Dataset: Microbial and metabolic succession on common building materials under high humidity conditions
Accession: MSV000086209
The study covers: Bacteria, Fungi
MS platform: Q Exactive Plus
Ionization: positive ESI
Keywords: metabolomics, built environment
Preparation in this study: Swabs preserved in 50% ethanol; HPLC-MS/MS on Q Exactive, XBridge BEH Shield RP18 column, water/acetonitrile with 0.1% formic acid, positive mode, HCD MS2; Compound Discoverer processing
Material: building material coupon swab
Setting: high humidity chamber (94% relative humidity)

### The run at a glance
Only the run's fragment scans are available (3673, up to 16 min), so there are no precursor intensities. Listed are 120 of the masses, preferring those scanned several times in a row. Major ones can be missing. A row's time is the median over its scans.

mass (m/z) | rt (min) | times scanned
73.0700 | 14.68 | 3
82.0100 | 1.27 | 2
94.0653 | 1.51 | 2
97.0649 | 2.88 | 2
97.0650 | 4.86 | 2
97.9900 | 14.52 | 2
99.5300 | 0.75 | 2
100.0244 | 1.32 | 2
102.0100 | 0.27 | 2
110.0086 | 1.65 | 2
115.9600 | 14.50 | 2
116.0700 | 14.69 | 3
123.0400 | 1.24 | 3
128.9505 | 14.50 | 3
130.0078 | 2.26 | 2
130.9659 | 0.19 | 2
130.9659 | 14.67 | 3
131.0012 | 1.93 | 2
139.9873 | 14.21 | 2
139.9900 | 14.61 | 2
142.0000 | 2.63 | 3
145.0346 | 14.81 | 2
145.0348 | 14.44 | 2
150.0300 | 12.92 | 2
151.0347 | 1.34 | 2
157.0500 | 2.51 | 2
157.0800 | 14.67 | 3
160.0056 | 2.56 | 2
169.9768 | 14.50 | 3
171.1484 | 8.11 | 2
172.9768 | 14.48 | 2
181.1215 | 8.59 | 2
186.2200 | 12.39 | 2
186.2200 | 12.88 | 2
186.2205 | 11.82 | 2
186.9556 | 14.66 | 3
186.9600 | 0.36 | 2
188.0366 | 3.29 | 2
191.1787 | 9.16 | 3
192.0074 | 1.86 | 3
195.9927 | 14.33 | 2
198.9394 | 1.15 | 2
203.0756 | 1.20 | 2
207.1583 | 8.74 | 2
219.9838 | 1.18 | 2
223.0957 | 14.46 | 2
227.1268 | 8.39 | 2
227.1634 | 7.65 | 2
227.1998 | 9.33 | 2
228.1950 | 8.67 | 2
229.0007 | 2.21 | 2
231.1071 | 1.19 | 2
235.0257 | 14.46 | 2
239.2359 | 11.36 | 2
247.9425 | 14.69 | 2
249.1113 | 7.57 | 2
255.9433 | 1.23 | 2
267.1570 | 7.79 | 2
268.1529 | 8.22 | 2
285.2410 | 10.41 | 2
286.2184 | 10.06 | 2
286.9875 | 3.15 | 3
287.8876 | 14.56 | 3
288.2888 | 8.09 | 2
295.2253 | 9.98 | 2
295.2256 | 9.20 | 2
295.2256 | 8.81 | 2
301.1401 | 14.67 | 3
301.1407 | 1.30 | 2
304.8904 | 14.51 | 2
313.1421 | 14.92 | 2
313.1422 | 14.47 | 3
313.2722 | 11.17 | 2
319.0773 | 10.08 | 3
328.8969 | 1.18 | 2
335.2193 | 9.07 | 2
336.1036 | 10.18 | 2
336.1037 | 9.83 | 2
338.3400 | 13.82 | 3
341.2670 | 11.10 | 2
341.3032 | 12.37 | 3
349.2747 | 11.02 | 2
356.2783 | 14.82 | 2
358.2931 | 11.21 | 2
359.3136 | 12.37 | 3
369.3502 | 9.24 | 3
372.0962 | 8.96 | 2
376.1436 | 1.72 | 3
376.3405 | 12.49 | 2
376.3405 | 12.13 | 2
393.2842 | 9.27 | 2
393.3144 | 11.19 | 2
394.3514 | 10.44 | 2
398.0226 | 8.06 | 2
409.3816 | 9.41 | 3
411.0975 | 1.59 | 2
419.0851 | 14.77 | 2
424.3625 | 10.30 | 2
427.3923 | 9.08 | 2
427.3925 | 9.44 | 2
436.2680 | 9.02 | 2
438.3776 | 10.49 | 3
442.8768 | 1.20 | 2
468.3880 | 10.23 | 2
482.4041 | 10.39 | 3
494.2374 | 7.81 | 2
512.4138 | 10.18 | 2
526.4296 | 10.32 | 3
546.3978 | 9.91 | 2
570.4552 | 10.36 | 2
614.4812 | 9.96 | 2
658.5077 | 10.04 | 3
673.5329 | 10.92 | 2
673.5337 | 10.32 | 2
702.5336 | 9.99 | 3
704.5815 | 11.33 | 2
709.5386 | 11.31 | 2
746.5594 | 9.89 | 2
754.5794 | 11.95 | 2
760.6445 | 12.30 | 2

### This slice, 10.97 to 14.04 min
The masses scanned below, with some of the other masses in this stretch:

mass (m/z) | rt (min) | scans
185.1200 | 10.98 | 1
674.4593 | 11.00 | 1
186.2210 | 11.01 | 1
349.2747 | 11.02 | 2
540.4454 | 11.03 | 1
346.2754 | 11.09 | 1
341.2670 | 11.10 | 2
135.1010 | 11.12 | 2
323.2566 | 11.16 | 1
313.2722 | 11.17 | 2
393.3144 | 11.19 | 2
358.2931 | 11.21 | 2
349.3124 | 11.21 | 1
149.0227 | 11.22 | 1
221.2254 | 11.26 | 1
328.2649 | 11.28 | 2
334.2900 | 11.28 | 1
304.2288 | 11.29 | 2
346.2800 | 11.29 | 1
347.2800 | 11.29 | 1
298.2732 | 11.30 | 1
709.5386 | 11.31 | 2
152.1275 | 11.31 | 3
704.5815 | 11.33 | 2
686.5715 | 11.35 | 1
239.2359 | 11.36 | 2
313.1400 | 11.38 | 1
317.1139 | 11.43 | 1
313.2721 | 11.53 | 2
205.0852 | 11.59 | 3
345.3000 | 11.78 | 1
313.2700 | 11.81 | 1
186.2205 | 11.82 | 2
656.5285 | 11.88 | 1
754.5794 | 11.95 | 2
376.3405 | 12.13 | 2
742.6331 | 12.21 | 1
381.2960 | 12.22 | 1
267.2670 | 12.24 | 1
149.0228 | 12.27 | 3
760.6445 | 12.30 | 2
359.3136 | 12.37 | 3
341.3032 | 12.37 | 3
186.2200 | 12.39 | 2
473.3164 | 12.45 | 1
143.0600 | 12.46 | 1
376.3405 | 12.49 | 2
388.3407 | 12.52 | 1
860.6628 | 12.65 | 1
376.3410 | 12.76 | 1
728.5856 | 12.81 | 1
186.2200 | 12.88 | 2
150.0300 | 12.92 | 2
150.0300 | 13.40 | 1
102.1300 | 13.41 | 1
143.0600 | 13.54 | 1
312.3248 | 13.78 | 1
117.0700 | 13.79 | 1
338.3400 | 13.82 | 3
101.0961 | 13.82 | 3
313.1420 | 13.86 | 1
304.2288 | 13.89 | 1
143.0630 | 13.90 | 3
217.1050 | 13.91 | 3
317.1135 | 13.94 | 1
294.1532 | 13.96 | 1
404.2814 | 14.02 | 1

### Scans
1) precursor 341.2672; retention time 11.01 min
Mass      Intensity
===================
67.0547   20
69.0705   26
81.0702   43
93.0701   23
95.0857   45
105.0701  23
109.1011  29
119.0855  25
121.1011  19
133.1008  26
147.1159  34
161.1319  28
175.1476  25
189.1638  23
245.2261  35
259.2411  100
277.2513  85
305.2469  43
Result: C20H37O4+; most likely C20H36O4 as [M+H]+. No structure assigned. Estimated probability 0.97.
Peaks:
  305.2469 = C20H33O2+ (loss of 2 H2O)
  277.2513 = C19H33O+ (loss of CH2O2 + H2O)
  259.2411 = C19H31+
  245.2261 = C18H29+
  175.1476 = C13H19+
  161.1319 = C12H17+
  147.1159 = C11H15+
  133.1008 = C10H13+
  121.1011 = C9H13+
  119.0855 = C9H11+
  109.1011 = C8H13+
  105.0701 = C8H9+
  95.0857 = C7H11+
  93.0701 = C7H9+
  81.0702 = C6H9+
  69.0705 = C5H9+
  67.0547 = C5H7+

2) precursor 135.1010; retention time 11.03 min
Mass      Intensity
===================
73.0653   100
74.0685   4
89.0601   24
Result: [M+H]+ of C6H14O3, probably 2-(2-Ethoxyethoxy)ethanol, CCOCCOCCO. Estimated probability 0.80. Likely class: Organooxygen compounds.
Chance of each structure for C6H14O3 [M+H]+:
  2-(2-Ethoxyethoxy)ethanol, CCOCCOCCO (0.80)
  not listed (0.20)
Peaks:
  89.0601 = C4H9O2+ (loss of C2H6O)
  73.0653 = C4H9O+ from *CCOCC

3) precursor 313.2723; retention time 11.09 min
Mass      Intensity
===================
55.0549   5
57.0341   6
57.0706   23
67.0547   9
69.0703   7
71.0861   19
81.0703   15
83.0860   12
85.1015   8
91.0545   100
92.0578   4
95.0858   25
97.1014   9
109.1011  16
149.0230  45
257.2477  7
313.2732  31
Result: Tentatively the lipid MG 16:0 (C19H38O4, [M+H-H2O]+). Estimated probability 0.57.
Peaks:
  313.2732 = C19H37O3+ precursor
  257.2477 = C16H33O2+ (loss of C3H4O)
  109.1011 = C8H13+
  97.1014 = C7H13+
  95.0858 = C7H11+
  91.0545 = C7H7+
  85.1015 = C6H13+
  83.0860 = C6H11+
  81.0703 = C6H9+
  71.0861 = C5H11+
  69.0703 = C5H9+
  67.0547 = C5H7+
  57.0706 = C4H9+
  57.0341 = C3H5O+
  55.0549 = C4H7+

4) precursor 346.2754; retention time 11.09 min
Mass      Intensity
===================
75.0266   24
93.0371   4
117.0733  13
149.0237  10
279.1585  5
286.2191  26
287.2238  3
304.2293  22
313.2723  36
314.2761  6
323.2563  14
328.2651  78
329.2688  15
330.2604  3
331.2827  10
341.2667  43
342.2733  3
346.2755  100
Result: Mass differences fit H2O to 328.2651, C3H6 to 304.2293.

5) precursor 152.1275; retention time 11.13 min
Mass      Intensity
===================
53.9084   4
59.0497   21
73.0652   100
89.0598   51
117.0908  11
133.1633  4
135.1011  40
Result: [M+NH4]+ of C6H14O3, probably 2-(2-Ethoxyethoxy)ethanol, CCOCCOCCO. Estimated probability 0.81. Likely class: Organooxygen compounds.
Chance of each structure for C6H14O3 [M+NH4]+:
  2-(2-Ethoxyethoxy)ethanol, CCOCCOCCO (0.81)
  not listed (0.19)
Peaks:
  135.1011 = C6H15O3+ (loss of NH3)
  117.0908 = C6H13O2+ (loss of H2O + NH3)
  89.0598 = C4H9O2+
  73.0652 = C4H9O+ from *CCOCC
  59.0497 = C3H7O+

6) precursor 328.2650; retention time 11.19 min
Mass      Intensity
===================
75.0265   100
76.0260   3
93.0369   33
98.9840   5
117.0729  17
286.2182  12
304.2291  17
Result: Candidate ion formulas, none certain: C19H38NOS+ 0.15. Mass differences fit C3H6 to 286.2182.

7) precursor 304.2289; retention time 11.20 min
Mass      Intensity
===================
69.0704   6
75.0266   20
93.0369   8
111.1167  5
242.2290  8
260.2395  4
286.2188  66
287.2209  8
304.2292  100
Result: Candidate ion formulas, none certain: C16H34NO2S+ 0.45. Mass differences fit H2O to 286.2188. By mass alone: 111.1167 C8H15+, 69.0704 C5H9+.

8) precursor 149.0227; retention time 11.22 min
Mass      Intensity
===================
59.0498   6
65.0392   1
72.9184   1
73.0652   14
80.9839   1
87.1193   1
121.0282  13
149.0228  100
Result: Ion formula C8H5O3+; adduct and structure open. This scan alone may not settle the call.

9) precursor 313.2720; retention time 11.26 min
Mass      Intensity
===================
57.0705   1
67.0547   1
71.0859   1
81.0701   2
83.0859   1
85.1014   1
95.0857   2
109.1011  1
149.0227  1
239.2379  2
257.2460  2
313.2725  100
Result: Ion formula C19H37O3+; adduct and structure open. Estimated probability 1.00. Likely class: Glycerolipids.
Peaks:
  313.2725 = C19H37O3+ precursor
  257.2460 = C16H33O2+ (loss of C3H4O)
  239.2379 = C16H31O+ (loss of C3H6O2)
  109.1011 = C8H13+
  95.0857 = C7H11+
  85.1014 = C6H13+
  83.0859 = C6H11+
  81.0701 = C6H9+
  71.0859 = C5H11+
  67.0547 = C5H7+
  57.0705 = C4H9+

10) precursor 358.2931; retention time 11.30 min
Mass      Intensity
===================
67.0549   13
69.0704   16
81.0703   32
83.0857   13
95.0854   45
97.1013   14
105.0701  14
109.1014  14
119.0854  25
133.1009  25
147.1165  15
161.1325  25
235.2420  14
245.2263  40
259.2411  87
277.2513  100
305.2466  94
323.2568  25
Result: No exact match. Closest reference: Nephrosteranic acid, CCCCCCCCCCCC1OC(=O)C(C)C1C(=O)O ([M+NH4]+ 316.2482), shifted by +42.0470 (+C3H6). That gives C20H36O4 ([M+NH4]+). The formula is firmer than the structure.
Peaks:
  323.2568 = C20H35O3+ (loss of H2O + NH3)
  305.2466 = C20H33O2+ (loss of 2 H2O + NH3)
  277.2513 = C19H33O+
  259.2411 = C19H31+
  161.1325 = C12H17+
  147.1165 = C11H15+
  133.1009 = C10H13+
  119.0854 = C9H11+
  109.1014 = C8H13+
  105.0701 = C8H9+
  97.1013 = C7H13+
  95.0854 = C7H11+
  83.0857 = C6H11+
  81.0703 = C6H9+
  69.0704 = C5H9+
  67.0549 = C5H7+

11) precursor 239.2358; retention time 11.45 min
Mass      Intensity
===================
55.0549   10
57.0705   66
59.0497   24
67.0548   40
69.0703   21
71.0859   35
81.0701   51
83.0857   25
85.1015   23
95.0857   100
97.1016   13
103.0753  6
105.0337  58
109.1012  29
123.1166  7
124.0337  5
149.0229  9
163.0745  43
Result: Ion formula C16H31O+; adduct and structure open. Estimated probability 1.00. Likely class: Fatty Acyls.
Peaks:
  123.1166 = C9H15+
  109.1012 = C8H13+
  97.1016 = C7H13+
  95.0857 = C7H11+
  85.1015 = C6H13+
  83.0857 = C6H11+
  81.0701 = C6H9+
  71.0859 = C5H11+
  69.0703 = C5H9+
  67.0548 = C5H7+
  59.0497 = C3H7O+
  57.0705 = C4H9+
  55.0549 = C4H7+

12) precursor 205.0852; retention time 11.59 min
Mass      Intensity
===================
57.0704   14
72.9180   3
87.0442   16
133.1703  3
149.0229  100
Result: Ion formula C12H13O3+; adduct and structure open. Estimated probability 1.00.
Peaks:
  149.0229 = C8H5O3+ (loss of C4H8)
  87.0442 = C4H7O2+
  57.0704 = C4H9+

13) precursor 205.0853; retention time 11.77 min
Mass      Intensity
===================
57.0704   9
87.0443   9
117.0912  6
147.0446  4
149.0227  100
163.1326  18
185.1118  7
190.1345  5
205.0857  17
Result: Ion formula C12H13O3+; adduct and structure open. Estimated probability 0.99.
Peaks:
  205.0857 = C12H13O3+ precursor
  149.0227 = C8H5O3+ (loss of C4H8)
  147.0446 = C9H7O2+ (loss of C3H6O)
  87.0443 = C4H7O2+
  57.0704 = C4H9+

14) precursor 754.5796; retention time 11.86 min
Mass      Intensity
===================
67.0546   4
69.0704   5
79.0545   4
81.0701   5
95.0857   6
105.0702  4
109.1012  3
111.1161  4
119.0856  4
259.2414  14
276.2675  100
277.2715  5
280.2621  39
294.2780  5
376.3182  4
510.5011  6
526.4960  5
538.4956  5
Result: C43H80NO9+; most likely C43H79NO9 as [M+H]+. No structure assigned. Estimated probability 0.90.
Peaks:
  526.4960 = C36H64NO+
  510.5011 = C36H64N+
  294.2780 = C19H36NO+
  280.2621 = C18H34NO+
  276.2675 = C19H34N+
  259.2414 = C19H31+
  119.0856 = C9H11+
  111.1161 = C8H15+
  95.0857 = C7H11+
  81.0701 = C6H9+
  79.0545 = C6H7+
  69.0704 = C5H9+
  67.0546 = C5H7+

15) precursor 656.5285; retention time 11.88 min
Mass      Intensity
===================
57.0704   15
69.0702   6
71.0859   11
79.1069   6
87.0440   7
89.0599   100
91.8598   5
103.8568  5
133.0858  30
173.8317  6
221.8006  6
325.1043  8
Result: C34H74NO10+; most likely C34H70O10 as [M+NH4]+. No structure assigned. Estimated probability 0.96. Likely class: Organooxygen compounds.
Chance of each structure for C34H70O10 [M+NH4]+:
  CCCCCCCCCCCCCCCCOCCOCCOCCOCCOCCOCCOCCOCCOCCO (0.51)
  not listed (0.49)
Peaks:
  87.0440 = C4H7O2+
  71.0859 = C5H11+
  69.0702 = C5H9+
  57.0704 = C4H9+

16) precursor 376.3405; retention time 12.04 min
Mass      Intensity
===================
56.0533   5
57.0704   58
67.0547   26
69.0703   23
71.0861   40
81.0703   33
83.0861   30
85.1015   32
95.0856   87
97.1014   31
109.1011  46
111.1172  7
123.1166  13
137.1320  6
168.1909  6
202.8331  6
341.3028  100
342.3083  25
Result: [M+NH4]+ of C21H42O4. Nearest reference: MG 18:0; the fit is partial. Class: monoacylglycerol.
Peaks:
  341.3028 = C21H41O3+ (loss of H2O + NH3)
  137.1320 = C10H17+
  123.1166 = C9H15+
  111.1172 = C8H15+
  109.1011 = C8H13+
  97.1014 = C7H13+
  95.0856 = C7H11+
  85.1015 = C6H13+
  83.0861 = C6H11+
  81.0703 = C6H9+
  71.0861 = C5H11+

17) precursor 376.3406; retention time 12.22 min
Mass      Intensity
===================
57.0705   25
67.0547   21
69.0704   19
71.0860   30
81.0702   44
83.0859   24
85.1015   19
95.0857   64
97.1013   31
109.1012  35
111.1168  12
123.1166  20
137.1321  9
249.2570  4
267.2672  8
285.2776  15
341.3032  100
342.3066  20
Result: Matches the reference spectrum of MG 18:0: C21H42O4, ion [M+NH4]+. Compound class: monoacylglycerol.
Peaks:
  341.3032 = C21H41O3+ (loss of H2O + NH3)
  285.2776 = C18H37O2+ (loss of C3H9NO2)
  267.2672 = C18H35O+
  249.2570 = C18H33+
  137.1321 = C10H17+
  123.1166 = C9H15+
  111.1168 = C8H15+
  109.1012 = C8H13+
  97.1013 = C7H13+
  95.0857 = C7H11+
  85.1015 = C6H13+
  83.0859 = C6H11+
  81.0702 = C6H9+
  71.0860 = C5H11+

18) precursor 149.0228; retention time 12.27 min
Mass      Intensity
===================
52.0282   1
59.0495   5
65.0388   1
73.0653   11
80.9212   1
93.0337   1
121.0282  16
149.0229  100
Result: Ion formula C8H5O3+; adduct and structure open. Estimated probability 1.00.
Peaks:
  149.0229 = C8H5O3+ precursor
  121.0282 = C7H5O2+ (loss of CO)
  93.0337 = C6H5O+ (loss of C2O2)
  65.0388 = C5H5+ (loss of C3O3)

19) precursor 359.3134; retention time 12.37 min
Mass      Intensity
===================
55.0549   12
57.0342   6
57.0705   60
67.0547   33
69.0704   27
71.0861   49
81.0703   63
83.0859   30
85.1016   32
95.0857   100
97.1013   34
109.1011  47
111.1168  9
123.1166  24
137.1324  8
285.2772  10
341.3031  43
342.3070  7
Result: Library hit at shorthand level: MG 18:0 | C21H42O4 | [M+H]+. Branching and the place of the chain on the backbone are not determined. (monoacylglycerol).
Peaks:
  341.3031 = C21H41O3+ (loss of H2O)
  285.2772 = C18H37O2+ (loss of C3H6O2)
  137.1324 = C10H17+
  123.1166 = C9H15+
  111.1168 = C8H15+
  109.1011 = C8H13+
  97.1013 = C7H13+
  95.0857 = C7H11+
  85.1016 = C6H13+
  83.0859 = C6H11+
  81.0703 = C6H9+
  71.0861 = C5H11+
  69.0704 = C5H9+
  67.0547 = C5H7+
  57.0705 = C4H9+
  57.0342 = C3H5O+
  55.0549 = C4H7+

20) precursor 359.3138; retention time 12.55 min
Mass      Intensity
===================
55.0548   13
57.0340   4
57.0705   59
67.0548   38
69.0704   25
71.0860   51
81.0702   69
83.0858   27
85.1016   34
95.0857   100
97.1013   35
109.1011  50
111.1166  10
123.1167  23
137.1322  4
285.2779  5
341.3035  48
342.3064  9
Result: MG 18:0, C21H42O4, [M+H]+ (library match). Compound class: monoacylglycerol.
Peaks:
  341.3035 = C21H41O3+ (loss of H2O)
  285.2779 = C18H37O2+ (loss of C3H6O2)
  137.1322 = C10H17+
  123.1167 = C9H15+
  111.1166 = C8H15+
  109.1011 = C8H13+
  97.1013 = C7H13+
  95.0857 = C7H11+
  85.1016 = C6H13+
  83.0858 = C6H11+
  81.0702 = C6H9+
  71.0860 = C5H11+
  69.0704 = C5H9+
  67.0548 = C5H7+
  57.0705 = C4H9+
  57.0340 = C3H5O+
  55.0548 = C4H7+

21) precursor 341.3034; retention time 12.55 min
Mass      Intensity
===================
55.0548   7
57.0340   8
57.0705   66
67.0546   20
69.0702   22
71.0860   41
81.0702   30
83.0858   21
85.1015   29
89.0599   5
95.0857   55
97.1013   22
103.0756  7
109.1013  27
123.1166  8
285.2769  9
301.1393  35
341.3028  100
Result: Elutes with scan 19, and together they fit one molecule, C21H42O4, as [M+H]+ there and [M+H-H2O]+ here. So this ion is probably C21H41O3+.
Peaks:
  341.3028 = C21H41O3+ precursor
  285.2769 = C18H37O2+ (loss of C3H4O)
  123.1166 = C9H15+
  109.1013 = C8H13+
  103.0756 = C5H11O2+
  97.1013 = C7H13+
  95.0857 = C7H11+
  85.1015 = C6H13+
  83.0858 = C6H11+
  81.0702 = C6H9+
  71.0860 = C5H11+
  69.0702 = C5H9+
  67.0546 = C5H7+
  57.0705 = C4H9+
  57.0340 = C3H5O+
  55.0548 = C4H7+

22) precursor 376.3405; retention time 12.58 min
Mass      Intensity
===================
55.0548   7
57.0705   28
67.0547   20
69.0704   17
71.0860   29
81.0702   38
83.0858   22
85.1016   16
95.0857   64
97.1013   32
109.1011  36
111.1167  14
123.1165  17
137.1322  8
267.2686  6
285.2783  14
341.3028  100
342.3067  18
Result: Level 3: C21H42O4 | [M+NH4]+ | MG 18:0 or isomer. Class: monoacylglycerol.
Peaks:
  341.3028 = C21H41O3+ (loss of H2O + NH3)
  285.2783 = C18H37O2+ (loss of C3H9NO2)
  267.2686 = C18H35O+
  137.1322 = C10H17+
  123.1165 = C9H15+
  111.1167 = C8H15+
  109.1011 = C8H13+
  97.1013 = C7H13+
  95.0857 = C7H11+
  85.1016 = C6H13+
  83.0858 = C6H11+
  81.0702 = C6H9+
  71.0860 = C5H11+

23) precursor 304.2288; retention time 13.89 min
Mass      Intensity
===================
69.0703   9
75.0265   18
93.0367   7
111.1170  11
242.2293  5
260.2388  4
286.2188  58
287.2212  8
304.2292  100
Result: Candidate ion formulas, none certain: C16H34NO2S+ 0.40. Mass differences fit H2O to 286.2188. By mass alone: 111.1170 C8H15+, 69.0703 C5H9+.

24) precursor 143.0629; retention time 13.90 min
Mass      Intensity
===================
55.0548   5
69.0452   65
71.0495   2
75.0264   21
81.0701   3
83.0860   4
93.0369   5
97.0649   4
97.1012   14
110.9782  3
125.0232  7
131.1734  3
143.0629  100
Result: C6H11N2S+; most likely C6H10N2S as [M+H]+. No structure assigned. This scan alone may not settle the call. Estimated probability 0.76.
Chance of each structure for C6H10N2S [M+H]+:
  3-imidazol-1-ylpropane-1-thiol, SCCCn1ccnc1 (0.39)
  not listed (0.61)
Peaks:
  143.0629 = C6H11N2S+ precursor
  83.0860 = C6H11+ (loss of N2S)
  81.0701 = C6H9+ (loss of H2N2S)
  75.0264 = C3H7S+ (loss of C3H4N2)
  69.0452 = C3H5N2+ (loss of C3H6S)
  55.0548 = C4H7+ (loss of C2H4N2S)

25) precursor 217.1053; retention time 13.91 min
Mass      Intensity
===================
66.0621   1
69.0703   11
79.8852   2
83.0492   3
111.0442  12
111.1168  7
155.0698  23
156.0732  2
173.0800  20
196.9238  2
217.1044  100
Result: Candidate ion formulas, none certain: C10H17O5+ 0.51. The first would be C10H16O5 as [M+H]+. Under C10H17O5+: assigned product ions: 173.0800 C8H13O4+, 155.0698 C8H11O3+, 111.1168 C8H15+, 111.0442 C6H7O2+, 83.0492 C5H7O+, 69.0703 C5H9+.

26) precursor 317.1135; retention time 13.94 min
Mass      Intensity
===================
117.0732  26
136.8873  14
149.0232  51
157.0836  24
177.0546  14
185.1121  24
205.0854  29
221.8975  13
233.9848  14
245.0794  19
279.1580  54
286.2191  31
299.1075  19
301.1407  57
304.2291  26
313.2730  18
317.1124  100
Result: Tentative composition C16H22KO4+. Some main peaks are unassigned, so the spectrum may be mixed.

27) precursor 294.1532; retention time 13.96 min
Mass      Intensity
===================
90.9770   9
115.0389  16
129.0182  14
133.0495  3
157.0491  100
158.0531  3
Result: [M+NH4]+ of C12H20O7, probably Triethyl citrate, CCOC(=O)CC(O)(CC(=O)OCC)C(=O)OCC. Estimated probability 0.88. Likely class: Carboxylic acids and derivatives.
Chance of each structure for C12H20O7 [M+NH4]+:
  Triethyl citrate, CCOC(=O)CC(O)(CC(=O)OCC)C(=O)OCC (0.88)
  not listed (0.12)
Peaks:
  157.0491 = C7H9O4+
  129.0182 = C5H5O4+
  115.0389 = C5H7O3+

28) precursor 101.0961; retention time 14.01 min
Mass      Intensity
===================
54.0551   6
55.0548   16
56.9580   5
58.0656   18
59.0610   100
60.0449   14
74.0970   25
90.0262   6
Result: Tentative composition C6H13O+. This scan alone may not settle the call. Some main peaks are unassigned, so the spectrum may be mixed.

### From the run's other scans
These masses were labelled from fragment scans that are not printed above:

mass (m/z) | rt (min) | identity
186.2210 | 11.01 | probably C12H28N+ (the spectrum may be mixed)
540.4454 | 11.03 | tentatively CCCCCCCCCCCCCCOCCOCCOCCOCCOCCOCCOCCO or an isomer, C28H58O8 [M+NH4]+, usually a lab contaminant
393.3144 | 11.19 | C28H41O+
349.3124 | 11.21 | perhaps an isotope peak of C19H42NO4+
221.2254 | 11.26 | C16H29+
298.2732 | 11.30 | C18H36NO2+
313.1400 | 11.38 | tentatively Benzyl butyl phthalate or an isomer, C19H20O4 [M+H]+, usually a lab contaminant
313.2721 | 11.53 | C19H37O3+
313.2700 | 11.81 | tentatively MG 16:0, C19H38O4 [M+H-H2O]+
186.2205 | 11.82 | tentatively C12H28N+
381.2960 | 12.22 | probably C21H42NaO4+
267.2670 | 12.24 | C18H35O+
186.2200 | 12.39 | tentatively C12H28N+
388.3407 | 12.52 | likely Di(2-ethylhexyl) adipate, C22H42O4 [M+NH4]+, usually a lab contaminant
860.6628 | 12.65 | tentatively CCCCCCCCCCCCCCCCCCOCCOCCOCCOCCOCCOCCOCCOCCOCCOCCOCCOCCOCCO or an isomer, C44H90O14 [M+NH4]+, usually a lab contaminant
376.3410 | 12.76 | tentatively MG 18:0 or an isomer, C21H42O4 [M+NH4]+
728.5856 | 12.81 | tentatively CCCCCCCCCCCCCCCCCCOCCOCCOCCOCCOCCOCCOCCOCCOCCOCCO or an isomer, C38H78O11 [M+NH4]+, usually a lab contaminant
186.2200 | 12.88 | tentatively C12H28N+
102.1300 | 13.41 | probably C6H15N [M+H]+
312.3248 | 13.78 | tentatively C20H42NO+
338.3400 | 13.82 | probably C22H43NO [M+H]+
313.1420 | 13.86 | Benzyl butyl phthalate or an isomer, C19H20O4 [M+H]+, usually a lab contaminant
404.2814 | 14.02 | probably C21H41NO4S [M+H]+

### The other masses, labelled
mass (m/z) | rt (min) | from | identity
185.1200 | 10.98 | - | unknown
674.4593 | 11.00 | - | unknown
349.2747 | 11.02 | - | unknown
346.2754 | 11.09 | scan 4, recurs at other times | unknown (perhaps background, or a peak's tail)
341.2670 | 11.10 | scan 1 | probably C20H36O4 [M+H]+
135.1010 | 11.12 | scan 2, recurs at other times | likely 2-(2-Ethoxyethoxy)ethanol, C6H14O3 [M+H]+, usually a lab contaminant (perhaps background, or a peak's tail)
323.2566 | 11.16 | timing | probably [M+H-H2O]+ of the molecule that gives 341.2670 (C20H36O4)
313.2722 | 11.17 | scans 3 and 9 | tentatively MG 16:0, C19H38O4 [M+H-H2O]+
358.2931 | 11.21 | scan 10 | probably C20H36O4 [M+NH4]+
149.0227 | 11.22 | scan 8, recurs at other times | probably C8H5O3+ (perhaps background, or a peak's tail)
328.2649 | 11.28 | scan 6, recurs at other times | unknown (perhaps background, or a peak's tail)
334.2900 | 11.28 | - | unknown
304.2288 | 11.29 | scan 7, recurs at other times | unknown (perhaps background, or a peak's tail)
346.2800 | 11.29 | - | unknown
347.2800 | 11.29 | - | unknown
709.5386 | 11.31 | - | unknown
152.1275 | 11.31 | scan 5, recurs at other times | likely 2-(2-Ethoxyethoxy)ethanol, C6H14O3 [M+NH4]+, usually a lab contaminant (perhaps background, or a peak's tail)
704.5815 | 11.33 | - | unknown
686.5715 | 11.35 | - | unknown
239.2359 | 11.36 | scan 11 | C16H31O+
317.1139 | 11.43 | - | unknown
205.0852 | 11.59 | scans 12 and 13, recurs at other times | C12H13O3+ (perhaps background, or a peak's tail)
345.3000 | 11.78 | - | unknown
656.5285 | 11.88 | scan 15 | probably C34H70O10 [M+NH4]+
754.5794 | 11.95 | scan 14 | probably C43H79NO9 [M+H]+
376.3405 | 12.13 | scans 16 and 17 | putatively MG 18:0, C21H42O4 [M+NH4]+
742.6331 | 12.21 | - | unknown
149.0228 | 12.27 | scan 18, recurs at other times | C8H5O3+ (perhaps background, or a peak's tail)
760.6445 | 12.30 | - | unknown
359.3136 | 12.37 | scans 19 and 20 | putatively MG 18:0, C21H42O4 [M+H]+
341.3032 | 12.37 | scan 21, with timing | probably [M+H-H2O]+ of the molecule that gives 359.3136 (putatively MG 18:0)
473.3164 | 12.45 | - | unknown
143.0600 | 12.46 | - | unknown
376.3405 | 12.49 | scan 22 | tentatively MG 18:0 or an isomer, C21H42O4 [M+NH4]+
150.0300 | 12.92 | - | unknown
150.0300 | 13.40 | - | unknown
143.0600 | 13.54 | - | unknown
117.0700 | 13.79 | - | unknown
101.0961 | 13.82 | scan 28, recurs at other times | tentatively C6H13O+ (the spectrum may be mixed) (perhaps background, or a peak's tail)
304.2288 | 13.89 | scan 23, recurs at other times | unknown (perhaps background, or a peak's tail)
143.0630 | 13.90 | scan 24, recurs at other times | probably C6H10N2S [M+H]+ (perhaps background, or a peak's tail)
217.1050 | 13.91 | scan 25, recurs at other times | unknown (perhaps background, or a peak's tail)
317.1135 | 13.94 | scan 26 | tentatively C16H22KO4+ (the spectrum may be mixed)
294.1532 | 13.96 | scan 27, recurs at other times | likely Triethyl citrate, C12H20O7 [M+NH4]+, usually a lab contaminant (perhaps background, or a peak's tail)

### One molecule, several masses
- At 11.10 min, 2 masses probably come from one molecule, C20H36O4: 341.2670 [M+H]+ and 323.2566 [M+H-H2O]+.
- At 12.37 min, 2 masses probably come from one molecule, putatively MG 18:0 (C21H42O4): 359.3136 [M+H]+ and 341.3032 [M+H-H2O]+.